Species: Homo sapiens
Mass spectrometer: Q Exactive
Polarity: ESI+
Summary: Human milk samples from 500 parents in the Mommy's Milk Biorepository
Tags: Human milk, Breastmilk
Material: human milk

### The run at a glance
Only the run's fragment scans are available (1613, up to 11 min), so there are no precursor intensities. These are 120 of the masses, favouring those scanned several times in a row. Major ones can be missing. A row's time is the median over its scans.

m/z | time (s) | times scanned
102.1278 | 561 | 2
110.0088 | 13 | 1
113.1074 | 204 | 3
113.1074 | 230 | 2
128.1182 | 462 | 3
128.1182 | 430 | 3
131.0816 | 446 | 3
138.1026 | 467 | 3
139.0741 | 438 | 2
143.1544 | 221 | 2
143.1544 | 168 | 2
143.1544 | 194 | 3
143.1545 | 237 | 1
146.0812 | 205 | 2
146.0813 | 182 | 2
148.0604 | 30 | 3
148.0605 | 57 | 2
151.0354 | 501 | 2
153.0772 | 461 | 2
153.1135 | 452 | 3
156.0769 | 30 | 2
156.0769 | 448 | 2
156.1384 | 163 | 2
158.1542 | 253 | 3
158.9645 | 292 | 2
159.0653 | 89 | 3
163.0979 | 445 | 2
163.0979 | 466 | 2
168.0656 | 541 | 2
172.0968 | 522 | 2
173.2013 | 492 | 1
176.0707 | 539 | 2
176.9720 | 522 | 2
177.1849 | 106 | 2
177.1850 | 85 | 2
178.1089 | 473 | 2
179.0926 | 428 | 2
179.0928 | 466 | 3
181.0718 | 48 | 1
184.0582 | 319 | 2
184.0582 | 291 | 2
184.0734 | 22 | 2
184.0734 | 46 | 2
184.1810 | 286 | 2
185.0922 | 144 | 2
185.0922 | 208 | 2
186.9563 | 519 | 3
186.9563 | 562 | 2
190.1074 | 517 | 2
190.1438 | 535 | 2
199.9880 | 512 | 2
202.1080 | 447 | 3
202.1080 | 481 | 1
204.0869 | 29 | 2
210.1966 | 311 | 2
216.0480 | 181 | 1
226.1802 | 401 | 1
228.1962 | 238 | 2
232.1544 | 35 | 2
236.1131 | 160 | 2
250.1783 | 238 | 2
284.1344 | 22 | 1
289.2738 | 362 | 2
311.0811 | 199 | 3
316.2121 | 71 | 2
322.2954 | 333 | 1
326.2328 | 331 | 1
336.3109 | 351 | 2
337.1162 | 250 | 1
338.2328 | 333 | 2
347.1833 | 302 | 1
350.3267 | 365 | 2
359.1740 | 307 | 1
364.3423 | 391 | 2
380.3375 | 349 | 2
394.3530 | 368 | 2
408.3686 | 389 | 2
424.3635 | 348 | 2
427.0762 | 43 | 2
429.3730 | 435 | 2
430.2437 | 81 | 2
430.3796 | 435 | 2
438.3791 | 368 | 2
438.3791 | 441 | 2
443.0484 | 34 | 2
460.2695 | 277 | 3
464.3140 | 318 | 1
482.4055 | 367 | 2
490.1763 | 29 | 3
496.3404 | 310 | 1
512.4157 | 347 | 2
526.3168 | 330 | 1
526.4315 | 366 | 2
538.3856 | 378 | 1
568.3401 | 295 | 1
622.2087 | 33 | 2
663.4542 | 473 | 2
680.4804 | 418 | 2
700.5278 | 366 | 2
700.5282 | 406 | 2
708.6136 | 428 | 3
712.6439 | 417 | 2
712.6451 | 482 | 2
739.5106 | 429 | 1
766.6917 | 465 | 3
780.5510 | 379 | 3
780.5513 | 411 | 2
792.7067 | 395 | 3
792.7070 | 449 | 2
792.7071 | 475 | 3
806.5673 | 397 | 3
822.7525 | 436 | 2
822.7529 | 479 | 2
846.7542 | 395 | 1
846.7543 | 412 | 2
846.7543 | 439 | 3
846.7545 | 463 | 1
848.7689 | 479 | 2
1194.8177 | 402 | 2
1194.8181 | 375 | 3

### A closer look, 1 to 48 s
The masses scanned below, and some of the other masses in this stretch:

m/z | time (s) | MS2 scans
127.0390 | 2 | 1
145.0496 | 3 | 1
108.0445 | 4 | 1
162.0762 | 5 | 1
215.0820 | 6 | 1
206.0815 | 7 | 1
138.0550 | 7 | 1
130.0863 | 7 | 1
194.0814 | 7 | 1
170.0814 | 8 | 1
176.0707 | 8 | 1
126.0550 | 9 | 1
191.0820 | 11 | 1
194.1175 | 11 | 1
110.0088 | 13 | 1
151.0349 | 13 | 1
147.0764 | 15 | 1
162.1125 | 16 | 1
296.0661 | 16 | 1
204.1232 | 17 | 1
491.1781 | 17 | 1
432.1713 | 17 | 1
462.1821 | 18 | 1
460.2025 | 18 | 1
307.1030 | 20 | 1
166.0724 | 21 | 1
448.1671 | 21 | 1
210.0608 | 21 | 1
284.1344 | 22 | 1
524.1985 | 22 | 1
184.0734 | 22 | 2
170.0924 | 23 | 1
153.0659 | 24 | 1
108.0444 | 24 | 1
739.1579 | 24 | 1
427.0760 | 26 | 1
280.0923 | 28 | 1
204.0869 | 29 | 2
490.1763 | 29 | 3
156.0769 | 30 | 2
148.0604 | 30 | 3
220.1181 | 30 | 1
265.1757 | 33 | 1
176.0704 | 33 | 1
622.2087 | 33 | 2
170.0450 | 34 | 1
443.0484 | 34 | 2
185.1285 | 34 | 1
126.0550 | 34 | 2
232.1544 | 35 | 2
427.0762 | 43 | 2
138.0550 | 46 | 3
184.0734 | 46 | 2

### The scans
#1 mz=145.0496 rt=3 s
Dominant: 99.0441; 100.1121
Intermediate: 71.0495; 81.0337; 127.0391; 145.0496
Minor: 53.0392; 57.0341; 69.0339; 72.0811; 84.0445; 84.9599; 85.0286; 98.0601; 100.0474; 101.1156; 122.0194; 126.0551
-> Composition C6H9O4+; not identified further. (p = 1.00).
Fragment ions:
m/z 57.0341 C3H5O+ loss of C3H4O3
m/z 71.0495 C4H7O+ loss of C2H2O3
m/z 81.0337 C5H5O+ loss of CH2O2 + H2O
m/z 85.0286 C4H5O2+ loss of C2H4O2
m/z 99.0441 C5H7O2+ loss of CH2O2
m/z 127.0391 C6H7O3+ loss of H2O
m/z 145.0496 precursor

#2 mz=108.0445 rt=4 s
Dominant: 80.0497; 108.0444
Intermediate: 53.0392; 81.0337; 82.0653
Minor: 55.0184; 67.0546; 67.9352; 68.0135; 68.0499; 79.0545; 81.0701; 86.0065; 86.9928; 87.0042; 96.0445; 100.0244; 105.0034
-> Composition C6H6NO+; not identified further. (p = 0.99).
Fragment ions:
m/z 53.0392 C4H5+ loss of C2HNO
m/z 55.0184 C3H3O+ loss of C3H3N
m/z 68.0135 C3H2NO+ loss of C3H4
m/z 80.0497 C5H6N+ loss of CO
m/z 81.0337 C5H5O+ loss of HCN
m/z 108.0444 precursor
Candidates, with the chance of each:
3-amino-4-hydroxycyclohexa-2,5-dien-1-one, NC1=CC(=O)C=CC1O as [M+H-H2O]+, p=18%
Pyridine-3-carbaldehyde, O=Cc1cccnc1 as [M+H]+, p=5%
other, p=77%

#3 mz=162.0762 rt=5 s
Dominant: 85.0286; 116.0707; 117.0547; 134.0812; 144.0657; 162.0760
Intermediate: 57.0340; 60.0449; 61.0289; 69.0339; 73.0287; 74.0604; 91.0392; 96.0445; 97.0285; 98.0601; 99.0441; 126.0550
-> Composition C6H12NO4+; not identified further. (p = 1.00).
Fragment ions:
m/z 57.0340 C3H5O+
m/z 60.0449 C2H6NO+
m/z 61.0289 C2H5O2+
m/z 69.0339 C4H5O+ loss of C2H7NO3
m/z 73.0287 C3H5O2+ loss of C3H7NO2
m/z 74.0604 C3H8NO+ loss of C3H4O3
m/z 85.0286 C4H5O2+ loss of C2H7NO2
m/z 91.0392 C3H7O3+ loss of C3H5NO
m/z 96.0445 C5H6NO+
m/z 97.0285 C5H5O2+
m/z 98.0601 C5H8NO+ loss of CH2O2 + H2O
m/z 99.0441 C5H7O2+ loss of CH5NO2
m/z 116.0707 C5H10NO2+ loss of CH2O2
m/z 117.0547 C5H9O3+ loss of CH3NO
m/z 126.0550 C6H8NO2+ loss of 2 H2O
m/z 134.0812 C5H12NO3+ loss of CO
m/z 144.0657 C6H10NO3+ loss of H2O
m/z 162.0760 precursor

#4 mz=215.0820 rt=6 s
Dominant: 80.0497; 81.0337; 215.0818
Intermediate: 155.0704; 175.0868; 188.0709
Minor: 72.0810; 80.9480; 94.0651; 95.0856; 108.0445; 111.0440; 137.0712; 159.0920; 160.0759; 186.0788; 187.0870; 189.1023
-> Composition C12H11N2O2+; not identified further. (p = 0.98).
Fragment ions:
m/z 80.0497 C5H6N+
m/z 81.0337 C5H5O+
m/z 94.0651 C6H8N+
m/z 108.0445 C6H6NO+
m/z 111.0440 C6H7O2+
m/z 159.0920 C10H11N2+ loss of C2O2
m/z 160.0759 C10H10NO+ loss of C2HNO
m/z 187.0870 C11H11N2O+ loss of CO
m/z 188.0709 C11H10NO2+ loss of HCN
m/z 215.0818 precursor

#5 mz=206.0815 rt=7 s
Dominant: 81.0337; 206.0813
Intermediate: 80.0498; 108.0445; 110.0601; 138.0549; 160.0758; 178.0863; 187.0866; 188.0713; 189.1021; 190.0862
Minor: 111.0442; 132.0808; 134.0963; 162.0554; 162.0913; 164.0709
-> Composition C11H12NO3+; not identified further. (p = 1.00).
Fragment ions:
m/z 80.0498 C5H6N+
m/z 81.0337 C5H5O+
m/z 108.0445 C6H6NO+ loss of C5H6O2
m/z 110.0601 C6H8NO+ loss of C5H4O2
m/z 111.0442 C6H7O2+ loss of C5H5NO
m/z 132.0808 C9H10N+ loss of C2H2O3
m/z 134.0963 C9H12N+ loss of C2O3
m/z 138.0549 C7H8NO2+ loss of C4H4O
m/z 160.0758 C10H10NO+ loss of CH2O2
m/z 162.0554 C9H8NO2+ loss of C2H4O
m/z 162.0913 C10H12NO+ loss of CO2
m/z 164.0709 C9H10NO2+ loss of C2H2O
m/z 178.0863 C10H12NO2+ loss of CO
m/z 188.0713 C11H10NO2+ loss of H2O
m/z 206.0813 precursor

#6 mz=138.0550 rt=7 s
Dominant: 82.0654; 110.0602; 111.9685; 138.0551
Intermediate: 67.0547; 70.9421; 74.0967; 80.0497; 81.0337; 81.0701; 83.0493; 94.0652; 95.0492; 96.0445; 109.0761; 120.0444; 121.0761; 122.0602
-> Composition C7H8NO2+; not identified further. (p = 0.99).
Fragment ions:
m/z 67.0547 C5H7+ loss of C2HNO2
m/z 80.0497 C5H6N+ loss of C2H2O2
m/z 81.0337 C5H5O+ loss of C2H3NO
m/z 82.0654 C5H8N+ loss of C2O2
m/z 83.0493 C5H7O+ loss of C2HNO
m/z 94.0652 C6H8N+ loss of CO2
m/z 95.0492 C6H7O+ loss of HNCO
m/z 96.0445 C5H6NO+ loss of C2H2O
m/z 110.0602 C6H8NO+ loss of CO
m/z 120.0444 C7H6NO+ loss of H2O
m/z 138.0551 precursor

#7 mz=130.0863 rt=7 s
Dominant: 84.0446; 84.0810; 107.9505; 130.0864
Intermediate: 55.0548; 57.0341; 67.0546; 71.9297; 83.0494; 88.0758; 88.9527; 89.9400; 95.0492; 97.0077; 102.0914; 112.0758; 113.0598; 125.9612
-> Composition C6H12NO2+; not identified further. (p = 1.00).
Fragment ions:
m/z 55.0548 C4H7+ loss of C2H5NO2
m/z 57.0341 C3H5O+ loss of C3H7NO
m/z 67.0546 C5H7+ loss of CH5NO2
m/z 83.0494 C5H7O+ loss of CH5NO
m/z 84.0446 C4H6NO+ loss of C2H6O
m/z 84.0810 C5H10N+ loss of CH2O2
m/z 88.0758 C4H10NO+ loss of C2H2O
m/z 95.0492 C6H7O+ loss of H2O + NH3
m/z 102.0914 C5H12NO+ loss of CO
m/z 112.0758 C6H10NO+ loss of H2O
m/z 113.0598 C6H9O2+ loss of NH3
m/z 130.0864 precursor
Candidates, with the chance of each:
Nipecotic acid, O=C(O)C1CCCNC1 as [M+H]+, p=21%
Afegostat, OCC1CNCC(O)C1O as [M+H-H2O]+, p=10%
2-aminocyclopentanecarboxylic acid, NC1CCCC1C(=O)O as [M+H]+, p=5%
other, p=64%

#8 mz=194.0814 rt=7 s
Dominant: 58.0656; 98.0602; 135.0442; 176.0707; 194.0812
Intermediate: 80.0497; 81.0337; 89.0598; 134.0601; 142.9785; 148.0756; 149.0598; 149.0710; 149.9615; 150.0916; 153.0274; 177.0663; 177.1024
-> Composition C10H12NO3+; not identified further. (p = 0.99).
Fragment ions:
m/z 58.0656 C3H8N+
m/z 80.0497 C5H6N+
m/z 81.0337 C5H5O+
m/z 89.0598 C4H9O2+
m/z 98.0602 C5H8NO+ loss of C5H4O2
m/z 134.0601 C8H8NO+ loss of C2H4O2
m/z 135.0442 C8H7O2+ loss of C2H5NO
m/z 148.0756 C9H10NO+ loss of CH2O2
m/z 149.0598 C9H9O2+ loss of CH3NO
m/z 150.0916 C9H12NO+ loss of CO2
m/z 176.0707 C10H10NO2+ loss of H2O
m/z 194.0812 precursor

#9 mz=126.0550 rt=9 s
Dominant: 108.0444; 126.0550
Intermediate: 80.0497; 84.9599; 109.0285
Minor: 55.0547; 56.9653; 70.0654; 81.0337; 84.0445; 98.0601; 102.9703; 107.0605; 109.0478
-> Composition C6H8NO2+; not identified further. (p = 1.00). Class: Phenols.
Fragment ions:
m/z 80.0497 C5H6N+ loss of CH2O2
m/z 81.0337 C5H5O+ loss of CH3NO
m/z 108.0444 C6H6NO+ loss of H2O
m/z 109.0285 C6H5O2+ loss of NH3
m/z 126.0550 precursor

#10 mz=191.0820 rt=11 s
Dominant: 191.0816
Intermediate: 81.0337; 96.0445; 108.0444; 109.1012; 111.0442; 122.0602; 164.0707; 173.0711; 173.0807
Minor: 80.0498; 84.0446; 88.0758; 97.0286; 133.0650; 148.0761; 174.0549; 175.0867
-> Composition C10H11N2O2+; not identified further. (p = 0.97).
Fragment ions:
m/z 80.0498 C5H6N+
m/z 81.0337 C5H5O+
m/z 84.0446 C4H6NO+
m/z 96.0445 C5H6NO+ loss of C5H5NO
m/z 97.0286 C5H5O2+ loss of C5H6N2
m/z 108.0444 C6H6NO+ loss of C4H5NO
m/z 111.0442 C6H7O2+ loss of C4H4N2
m/z 122.0602 C7H8NO+ loss of C3H3NO
m/z 133.0650 C9H9O+ loss of CH2N2O
m/z 148.0761 C9H10NO+ loss of HNCO
m/z 164.0707 C9H10NO2+ loss of HCN
m/z 173.0711 C10H9N2O+ loss of H2O
m/z 174.0549 C10H8NO2+ loss of NH3
m/z 191.0816 precursor

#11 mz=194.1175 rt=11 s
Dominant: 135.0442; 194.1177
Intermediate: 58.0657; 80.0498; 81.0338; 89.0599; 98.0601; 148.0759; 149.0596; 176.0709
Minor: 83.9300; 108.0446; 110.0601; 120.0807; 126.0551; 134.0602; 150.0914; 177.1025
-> Composition C11H16NO2+; not identified further. (p = 0.99).
Fragment ions:
m/z 58.0657 C3H8N+
m/z 80.0498 C5H6N+
m/z 81.0338 C5H5O+
m/z 98.0601 C5H8NO+ loss of C6H8O
m/z 108.0446 C6H6NO+ loss of C5H10O
m/z 110.0601 C6H8NO+ loss of C5H8O
m/z 120.0807 C8H10N+ loss of C3H6O2
m/z 126.0551 C6H8NO2+ loss of C5H8
m/z 134.0602 C8H8NO+ loss of C3H8O
m/z 135.0442 C8H7O2+ loss of C3H9N
m/z 148.0759 C9H10NO+ loss of C2H6O
m/z 149.0596 C9H9O2+ loss of C2H7N
m/z 150.0914 C9H12NO+ loss of C2H4O
m/z 194.1177 precursor
Candidates, with the chance of each:
(3-carboxyphenyl)methyl-trimethylazanium, C[N+](C)(C)Cc1cccc(C(=O)O)c1 as [M]+, p=21%
(4-carboxyphenyl)methyl-trimethylazanium, C[N+](C)(C)Cc1ccc(C(=O)O)cc1 as [M]+, p=15%
1,3-Benzodioxolylbutanamine, CCC(N)Cc1ccc2c(c1)OCO2 as [M+H]+, p=8%
C[N+](C)(C)Cc1ccc2c(c1)OCO2 as [M]+ (in silico), p=3%
other, p=53%

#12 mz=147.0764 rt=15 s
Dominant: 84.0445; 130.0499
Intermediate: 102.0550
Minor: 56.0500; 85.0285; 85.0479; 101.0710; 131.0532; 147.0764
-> C5H10N2O3, seen as [M+H]+. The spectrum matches Glutamine, N=C(O)CCC(N)C(=O)O (MSI level 2). (Organic acids and derivatives / Carboxylic acids and derivatives).
Fragment ions:
m/z 56.0500 C3H6N+ loss of C2H5NO3
m/z 84.0445 C4H6NO+ loss of CH5NO2
m/z 85.0285 C4H5O2+ loss of CH6N2O
m/z 101.0710 C4H9N2O+ loss of CH2O2
m/z 102.0550 C4H8NO2+ loss of CH3NO
m/z 130.0499 C5H8NO3+ loss of NH3
m/z 147.0764 precursor

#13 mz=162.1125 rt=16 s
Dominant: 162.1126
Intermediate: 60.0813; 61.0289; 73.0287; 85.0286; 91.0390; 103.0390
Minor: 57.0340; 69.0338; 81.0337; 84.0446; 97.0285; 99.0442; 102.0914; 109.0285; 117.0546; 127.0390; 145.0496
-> Composition C7H16NO3+; not identified further. (p = 1.00).
Fragment ions:
m/z 57.0340 C3H5O+
m/z 60.0813 C3H10N+
m/z 61.0289 C2H5O2+
m/z 69.0338 C4H5O+
m/z 73.0287 C3H5O2+ loss of C4H11NO
m/z 81.0337 C5H5O+
m/z 85.0286 C4H5O2+
m/z 91.0390 C3H7O3+ loss of C4H9N
m/z 99.0442 C5H7O2+
m/z 102.0914 C5H12NO+ loss of C2H4O2
m/z 103.0390 C4H7O3+ loss of C3H9N
m/z 162.1126 precursor

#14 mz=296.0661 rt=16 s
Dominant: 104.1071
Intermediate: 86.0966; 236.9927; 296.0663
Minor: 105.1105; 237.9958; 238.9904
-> C8H20NO6P, seen as [M+K]+; assigned to Glycero-3-phosphocholine, C[N+](C)(C)CCOP(=O)([O-])OCC(O)CO. (p = 0.95). Class: Glycerophospholipids.
Fragment ions:
m/z 86.0966 C5H12N+
m/z 104.1071 C5H14NO+ choline
m/z 236.9927 C5H11KO6P+ (piece *CCOP(=O)([O-])OCC(O)CO)
m/z 296.0663 precursor
Candidates for C8H20NO6P [M+K]+, with the chance of each:
Glycero-3-phosphocholine, C[N+](C)(C)CCOP(=O)([O-])OCC(O)CO, p=95%
other, p=5%

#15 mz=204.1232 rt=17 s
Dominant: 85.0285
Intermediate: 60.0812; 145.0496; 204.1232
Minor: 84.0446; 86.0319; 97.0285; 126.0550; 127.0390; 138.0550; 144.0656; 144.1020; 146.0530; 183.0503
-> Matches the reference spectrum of Acetylcarnitine. Formula C9H18NO4, ion [M]+, structure CC(=O)OC(CC(=O)O)C[N+](C)(C)C.
Fragment ions:
m/z 60.0812 C3H10N+ protonated trimethylamine
m/z 85.0285 C4H5O2+ acylcarnitine marker
m/z 144.1020 C7H14NO2+ loss of C2H4O2
m/z 145.0496 C6H9O4+ (piece *CC(CC(=O)O)OC(C)=O)
m/z 204.1232 precursor

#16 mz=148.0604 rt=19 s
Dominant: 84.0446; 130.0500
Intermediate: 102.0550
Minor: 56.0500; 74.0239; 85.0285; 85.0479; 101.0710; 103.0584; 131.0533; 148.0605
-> C5H9NO4, seen as [M+H]+. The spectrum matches glutamic acid, C(=O)(O)CCC(N)C(=O)O (MSI level 2). (Organic acids and derivatives > Carboxylic acids and derivatives).
Fragment ions:
m/z 56.0500 C3H6N+ loss of C2H4O4
m/z 84.0446 C4H6NO+ loss of CH2O2 + H2O
m/z 85.0285 C4H5O2+ loss of CH5NO2
m/z 102.0550 C4H8NO2+ loss of CH2O2
m/z 130.0500 C5H8NO3+ loss of H2O
m/z 148.0605 precursor

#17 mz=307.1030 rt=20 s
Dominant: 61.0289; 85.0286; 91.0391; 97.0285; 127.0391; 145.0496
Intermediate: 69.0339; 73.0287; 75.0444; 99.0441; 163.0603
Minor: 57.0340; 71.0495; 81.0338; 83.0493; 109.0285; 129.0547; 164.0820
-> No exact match. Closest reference: Melibiose, OCC1OC(OCC2OC(O)C(O)C(O)C2O)C(O)C(O)C1O ([M+H-H2O]+ 325.1129), shifted by -18.0106 (-H2O). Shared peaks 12, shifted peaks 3. Ion formula C12H19O9+. The link is tentative.
Fragment ions:
m/z 57.0340 C3H5O+
m/z 61.0289 C2H5O2+
m/z 69.0339 C4H5O+
m/z 71.0495 C4H7O+
m/z 73.0287 C3H5O2+
m/z 81.0338 C5H5O+
m/z 85.0286 C4H5O2+
m/z 91.0391 C3H7O3+
m/z 97.0285 C5H5O2+
m/z 99.0441 C5H7O2+
m/z 109.0285 C6H5O2+
m/z 127.0391 C6H7O3+
m/z 145.0496 C6H9O4+
m/z 163.0603 C6H11O5+

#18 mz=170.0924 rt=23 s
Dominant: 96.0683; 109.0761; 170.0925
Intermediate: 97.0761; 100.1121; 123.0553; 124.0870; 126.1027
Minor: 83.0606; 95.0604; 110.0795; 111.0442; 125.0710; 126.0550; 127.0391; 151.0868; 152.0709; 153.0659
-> Formula C7H11N3O2, ion [M+H]+. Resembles 3-methylhistidine (Cn1cncc1CC(N)C(=O)O) but not peak for peak; possibly an isomer. The spectrum does not separate it from 1-Methyl-L-histidine (Cn1cnc(CC(N)C(=O)O)c1). (Carboxylic acids and derivatives).
Fragment ions:
m/z 83.0606 C4H7N2+ loss of C3H5NO2
m/z 95.0604 C5H7N2+ loss of C2H5NO2
m/z 97.0761 C5H9N2+ loss of C2H3NO2
m/z 109.0761 C6H9N2+ loss of CH3NO2
m/z 124.0870 C6H10N3+ loss of CH2O2
m/z 125.0710 C6H9N2O+ loss of CH3NO
m/z 126.1027 C6H12N3+ loss of CO2
m/z 153.0659 C7H9N2O2+ loss of NH3
m/z 170.0925 precursor

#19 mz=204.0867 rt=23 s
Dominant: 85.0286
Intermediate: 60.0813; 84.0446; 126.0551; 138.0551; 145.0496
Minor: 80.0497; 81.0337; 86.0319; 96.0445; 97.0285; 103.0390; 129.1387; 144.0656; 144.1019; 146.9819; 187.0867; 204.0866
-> Composition C8H14NO5+; not identified further. (p = 0.99).
Fragment ions:
m/z 60.0813 C3H10N+
m/z 81.0337 C5H5O+
m/z 84.0446 C4H6NO+
m/z 85.0286 C4H5O2+
m/z 97.0285 C5H5O2+
m/z 126.0551 C6H8NO2+ loss of C2H6O3
m/z 138.0551 C7H8NO2+
m/z 145.0496 C6H9O4+ loss of C2H5NO
m/z 204.0866 precursor

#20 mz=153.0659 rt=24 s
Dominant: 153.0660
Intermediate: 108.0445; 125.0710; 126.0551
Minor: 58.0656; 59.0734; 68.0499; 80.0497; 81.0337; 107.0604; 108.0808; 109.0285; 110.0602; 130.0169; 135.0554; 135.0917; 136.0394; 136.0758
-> Likely formula C7H8N2O2 ([M+H]+, ion C7H9N2O2+). (p = 0.85).
Fragment ions:
m/z 68.0499 C4H6N+ loss of C3H3NO2
m/z 80.0497 C5H6N+ loss of C2H3NO2
m/z 81.0337 C5H5O+ loss of C2H4N2O
m/z 107.0604 C6H7N2+ loss of CH2O2
m/z 108.0445 C6H6NO+ loss of CH3NO
m/z 109.0285 C6H5O2+ loss of CH4N2
m/z 110.0602 C6H8NO+ loss of HNCO
m/z 125.0710 C6H9N2O+ loss of CO
m/z 126.0551 C6H8NO2+ loss of HCN
m/z 135.0554 C7H7N2O+ loss of H2O
m/z 136.0394 C7H6NO2+ loss of NH3
m/z 153.0660 precursor

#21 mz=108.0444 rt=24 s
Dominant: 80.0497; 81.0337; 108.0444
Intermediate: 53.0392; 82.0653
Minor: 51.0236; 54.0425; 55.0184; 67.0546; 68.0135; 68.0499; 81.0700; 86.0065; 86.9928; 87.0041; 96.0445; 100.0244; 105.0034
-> Composition C6H6NO+; not identified further. (p = 0.99).
Fragment ions:
m/z 53.0392 C4H5+ loss of C2HNO
m/z 55.0184 C3H3O+ loss of C3H3N
m/z 68.0135 C3H2NO+ loss of C3H4
m/z 80.0497 C5H6N+ loss of CO
m/z 81.0337 C5H5O+ loss of HCN
m/z 108.0444 precursor
Candidates, with the chance of each:
3-amino-4-hydroxycyclohexa-2,5-dien-1-one, NC1=CC(=O)C=CC1O as [M+H-H2O]+, p=18%
Pyridine-3-carbaldehyde, O=Cc1cccnc1 as [M+H]+, p=5%
other, p=77%

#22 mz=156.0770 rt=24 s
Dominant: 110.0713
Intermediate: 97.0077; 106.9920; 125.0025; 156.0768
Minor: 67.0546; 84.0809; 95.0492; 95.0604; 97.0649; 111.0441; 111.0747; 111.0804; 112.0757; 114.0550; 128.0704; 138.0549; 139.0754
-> Likely formula C6H9N3O2 ([M+H]+, ion C6H10N3O2+). (p = 0.91).
Fragment ions:
m/z 67.0546 C5H7+ loss of CH3N3O2
m/z 84.0809 C5H10N+ loss of CN2O2
m/z 95.0604 C5H7N2+ loss of CH3NO2
m/z 110.0713 C5H8N3+ loss of CH2O2
m/z 114.0550 C5H8NO2+ loss of CH2N2
m/z 156.0768 precursor

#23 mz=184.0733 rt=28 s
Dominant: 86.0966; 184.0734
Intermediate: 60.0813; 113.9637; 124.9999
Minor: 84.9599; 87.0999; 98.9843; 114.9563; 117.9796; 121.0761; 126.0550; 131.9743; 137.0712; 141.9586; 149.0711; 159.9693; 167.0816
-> Composition C5H15NO4P+; not identified further. (p = 1.00).
Fragment ions:
m/z 60.0813 C3H10N+
m/z 86.0966 C5H12N+ loss of H3PO4
m/z 124.9999 C2H6O4P+ loss of C3H9N
m/z 184.0734 precursor

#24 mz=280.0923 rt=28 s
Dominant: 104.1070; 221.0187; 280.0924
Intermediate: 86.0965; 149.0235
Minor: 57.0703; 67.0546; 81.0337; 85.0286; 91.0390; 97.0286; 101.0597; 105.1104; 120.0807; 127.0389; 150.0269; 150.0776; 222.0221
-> C8H20NO6P, seen as [M+Na]+; assigned to Glycero-3-phosphocholine, C[N+](C)(C)CCOP(=O)([O-])OCC(O)CO. (p = 0.95). Class: Glycerophospholipids.
Fragment ions:
m/z 86.0965 C5H12N+
m/z 104.1070 C5H14NO+ choline
m/z 221.0187 C5H11NaO6P+ (piece *CCOP(=O)([O-])OCC(O)CO)
m/z 280.0924 precursor
Candidates for C8H20NO6P [M+Na]+, with the chance of each:
Glycero-3-phosphocholine, C[N+](C)(C)CCOP(=O)([O-])OCC(O)CO, p=95%
other, p=5%

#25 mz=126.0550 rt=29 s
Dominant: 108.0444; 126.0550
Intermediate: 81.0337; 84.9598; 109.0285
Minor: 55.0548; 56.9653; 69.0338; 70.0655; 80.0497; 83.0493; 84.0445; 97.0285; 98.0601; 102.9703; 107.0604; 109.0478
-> Likely formula C6H7NO2 ([M+H]+, ion C6H8NO2+). (p = 0.96). Class: Phenols.
Fragment ions:
m/z 80.0497 C5H6N+ loss of CH2O2
m/z 81.0337 C5H5O+ loss of CH3NO
m/z 108.0444 C6H6NO+ loss of H2O
m/z 109.0285 C6H5O2+ loss of NH3
m/z 126.0550 precursor
Candidates for C6H7NO2 [M+H]+, with the chance of each:
4-aminobenzene-1,3-diol, Nc1ccc(O)cc1O, p=11%
4-Aminocatechol, Nc1ccc(O)c(O)c1, p=11%
3-aminobenzene-1,2-diol, Nc1cccc(O)c1O, p=7%
2-aminobenzene-1,3-diol, Nc1c(O)cccc1O, p=5%
aminohydroquinone, Nc1cc(O)ccc1O, p=4%
other, p=62%

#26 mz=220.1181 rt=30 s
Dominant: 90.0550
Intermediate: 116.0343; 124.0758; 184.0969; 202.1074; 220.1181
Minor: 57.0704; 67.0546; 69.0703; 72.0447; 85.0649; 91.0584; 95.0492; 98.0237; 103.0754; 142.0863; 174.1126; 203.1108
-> pantothenic acid, C9H17NO5, [M+H]+, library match (level 2). SMILES CC(C)(CO)C(O)C(=O)NCCC(=O)O.
Fragment ions:
m/z 57.0704 C4H9+
m/z 67.0546 C5H7+
m/z 69.0703 C5H9+
m/z 72.0447 C3H6NO+
m/z 85.0649 C5H9O+
m/z 90.0550 C3H8NO2+
m/z 95.0492 C6H7O+
m/z 98.0237 C4H4NO2+
m/z 103.0754 C5H11O2+ (piece *C(O)C(C)(C)CO)
m/z 116.0343 C4H6NO3+ (piece *C(=O)NCCC(=O)O)
m/z 124.0758 C7H10NO+
m/z 142.0863 C7H12NO2+ loss of C2H6O3
m/z 174.1126 C8H16NO3+ loss of CH2O2
m/z 184.0969 C9H14NO3+ loss of 2 H2O
m/z 202.1074 C9H16NO4+ loss of H2O
m/z 220.1181 precursor

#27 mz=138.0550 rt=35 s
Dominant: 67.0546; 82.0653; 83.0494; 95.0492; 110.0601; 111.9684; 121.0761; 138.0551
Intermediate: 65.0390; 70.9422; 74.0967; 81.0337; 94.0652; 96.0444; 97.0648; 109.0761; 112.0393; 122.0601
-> Composition C7H8NO2+; not identified further. (p = 0.99).
Fragment ions:
m/z 65.0390 C5H5+ loss of C2H3NO2
m/z 67.0546 C5H7+ loss of C2HNO2
m/z 81.0337 C5H5O+ loss of C2H3NO
m/z 82.0653 C5H8N+ loss of C2O2
m/z 83.0494 C5H7O+ loss of C2HNO
m/z 94.0652 C6H8N+ loss of CO2
m/z 95.0492 C6H7O+ loss of HNCO
m/z 96.0444 C5H6NO+ loss of C2H2O
m/z 110.0601 C6H8NO+ loss of CO
m/z 112.0393 C5H6NO2+ loss of C2H2
m/z 138.0551 precursor

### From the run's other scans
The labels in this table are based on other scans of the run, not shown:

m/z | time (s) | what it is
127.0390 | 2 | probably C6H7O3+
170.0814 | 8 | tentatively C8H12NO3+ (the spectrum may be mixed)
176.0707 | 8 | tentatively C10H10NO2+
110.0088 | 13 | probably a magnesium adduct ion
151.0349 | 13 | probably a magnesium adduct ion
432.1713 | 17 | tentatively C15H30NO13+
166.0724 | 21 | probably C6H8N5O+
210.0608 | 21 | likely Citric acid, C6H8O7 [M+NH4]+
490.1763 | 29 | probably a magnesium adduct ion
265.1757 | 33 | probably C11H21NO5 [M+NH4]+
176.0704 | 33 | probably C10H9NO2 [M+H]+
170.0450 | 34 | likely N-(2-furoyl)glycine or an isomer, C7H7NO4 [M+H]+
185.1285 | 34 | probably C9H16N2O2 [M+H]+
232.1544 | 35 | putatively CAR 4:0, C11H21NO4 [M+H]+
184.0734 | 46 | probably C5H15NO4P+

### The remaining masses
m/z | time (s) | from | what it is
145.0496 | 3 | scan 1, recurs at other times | C6H9O4+ (perhaps background, or a peak's tail)
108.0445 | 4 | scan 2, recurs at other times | C6H6NO+ (perhaps background, or a peak's tail)
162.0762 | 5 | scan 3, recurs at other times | C6H12NO4+ (perhaps background, or a peak's tail)
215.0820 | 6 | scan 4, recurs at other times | C12H11N2O2+ (perhaps background, or a peak's tail)
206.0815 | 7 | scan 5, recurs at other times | C11H12NO3+ (perhaps background, or a peak's tail)
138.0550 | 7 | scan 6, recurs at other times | C7H8NO2+ (perhaps background, or a peak's tail)
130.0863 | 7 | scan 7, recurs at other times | C6H12NO2+ (perhaps background, or a peak's tail)
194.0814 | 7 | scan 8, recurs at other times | C10H12NO3+ (perhaps background, or a peak's tail)
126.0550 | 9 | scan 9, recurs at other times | C6H8NO2+ (perhaps background, or a peak's tail)
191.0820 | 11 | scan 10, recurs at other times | C10H11N2O2+ (perhaps background, or a peak's tail)
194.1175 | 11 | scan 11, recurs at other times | C11H16NO2+ (perhaps background, or a peak's tail)
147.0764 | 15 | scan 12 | putatively Glutamine, C5H10N2O3 [M+H]+
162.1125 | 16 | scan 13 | C7H16NO3+
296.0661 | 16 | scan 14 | Glycero-3-phosphocholine, C8H20NO6P [M+K]+
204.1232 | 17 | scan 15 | putatively Acetylcarnitine, C9H18NO4 [M]+
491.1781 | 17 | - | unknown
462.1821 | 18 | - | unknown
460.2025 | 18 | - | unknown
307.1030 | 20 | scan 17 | C12H19O9+
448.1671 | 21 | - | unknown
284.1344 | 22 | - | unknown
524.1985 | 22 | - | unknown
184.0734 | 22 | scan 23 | C5H15NO4P+
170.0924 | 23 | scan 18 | tentatively 3-methylhistidine or an isomer, C7H11N3O2 [M+H]+
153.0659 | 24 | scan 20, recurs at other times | probably C7H8N2O2 [M+H]+ (perhaps background, or a peak's tail)
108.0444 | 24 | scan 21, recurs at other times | C6H6NO+ (perhaps background, or a peak's tail)
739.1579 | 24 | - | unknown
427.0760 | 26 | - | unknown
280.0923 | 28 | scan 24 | Glycero-3-phosphocholine, C8H20NO6P [M+Na]+
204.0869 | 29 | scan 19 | C8H14NO5+
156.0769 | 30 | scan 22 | probably C6H9N3O2 [M+H]+
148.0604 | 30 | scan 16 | putatively glutamic acid, C5H9NO4 [M+H]+
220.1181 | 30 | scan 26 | putatively pantothenic acid, C9H17NO5 [M+H]+
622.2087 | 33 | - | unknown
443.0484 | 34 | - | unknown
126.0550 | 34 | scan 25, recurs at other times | probably C6H7NO2 [M+H]+ (perhaps background, or a peak's tail)
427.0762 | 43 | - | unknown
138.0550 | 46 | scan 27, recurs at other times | C7H8NO2+ (perhaps background, or a peak's tail)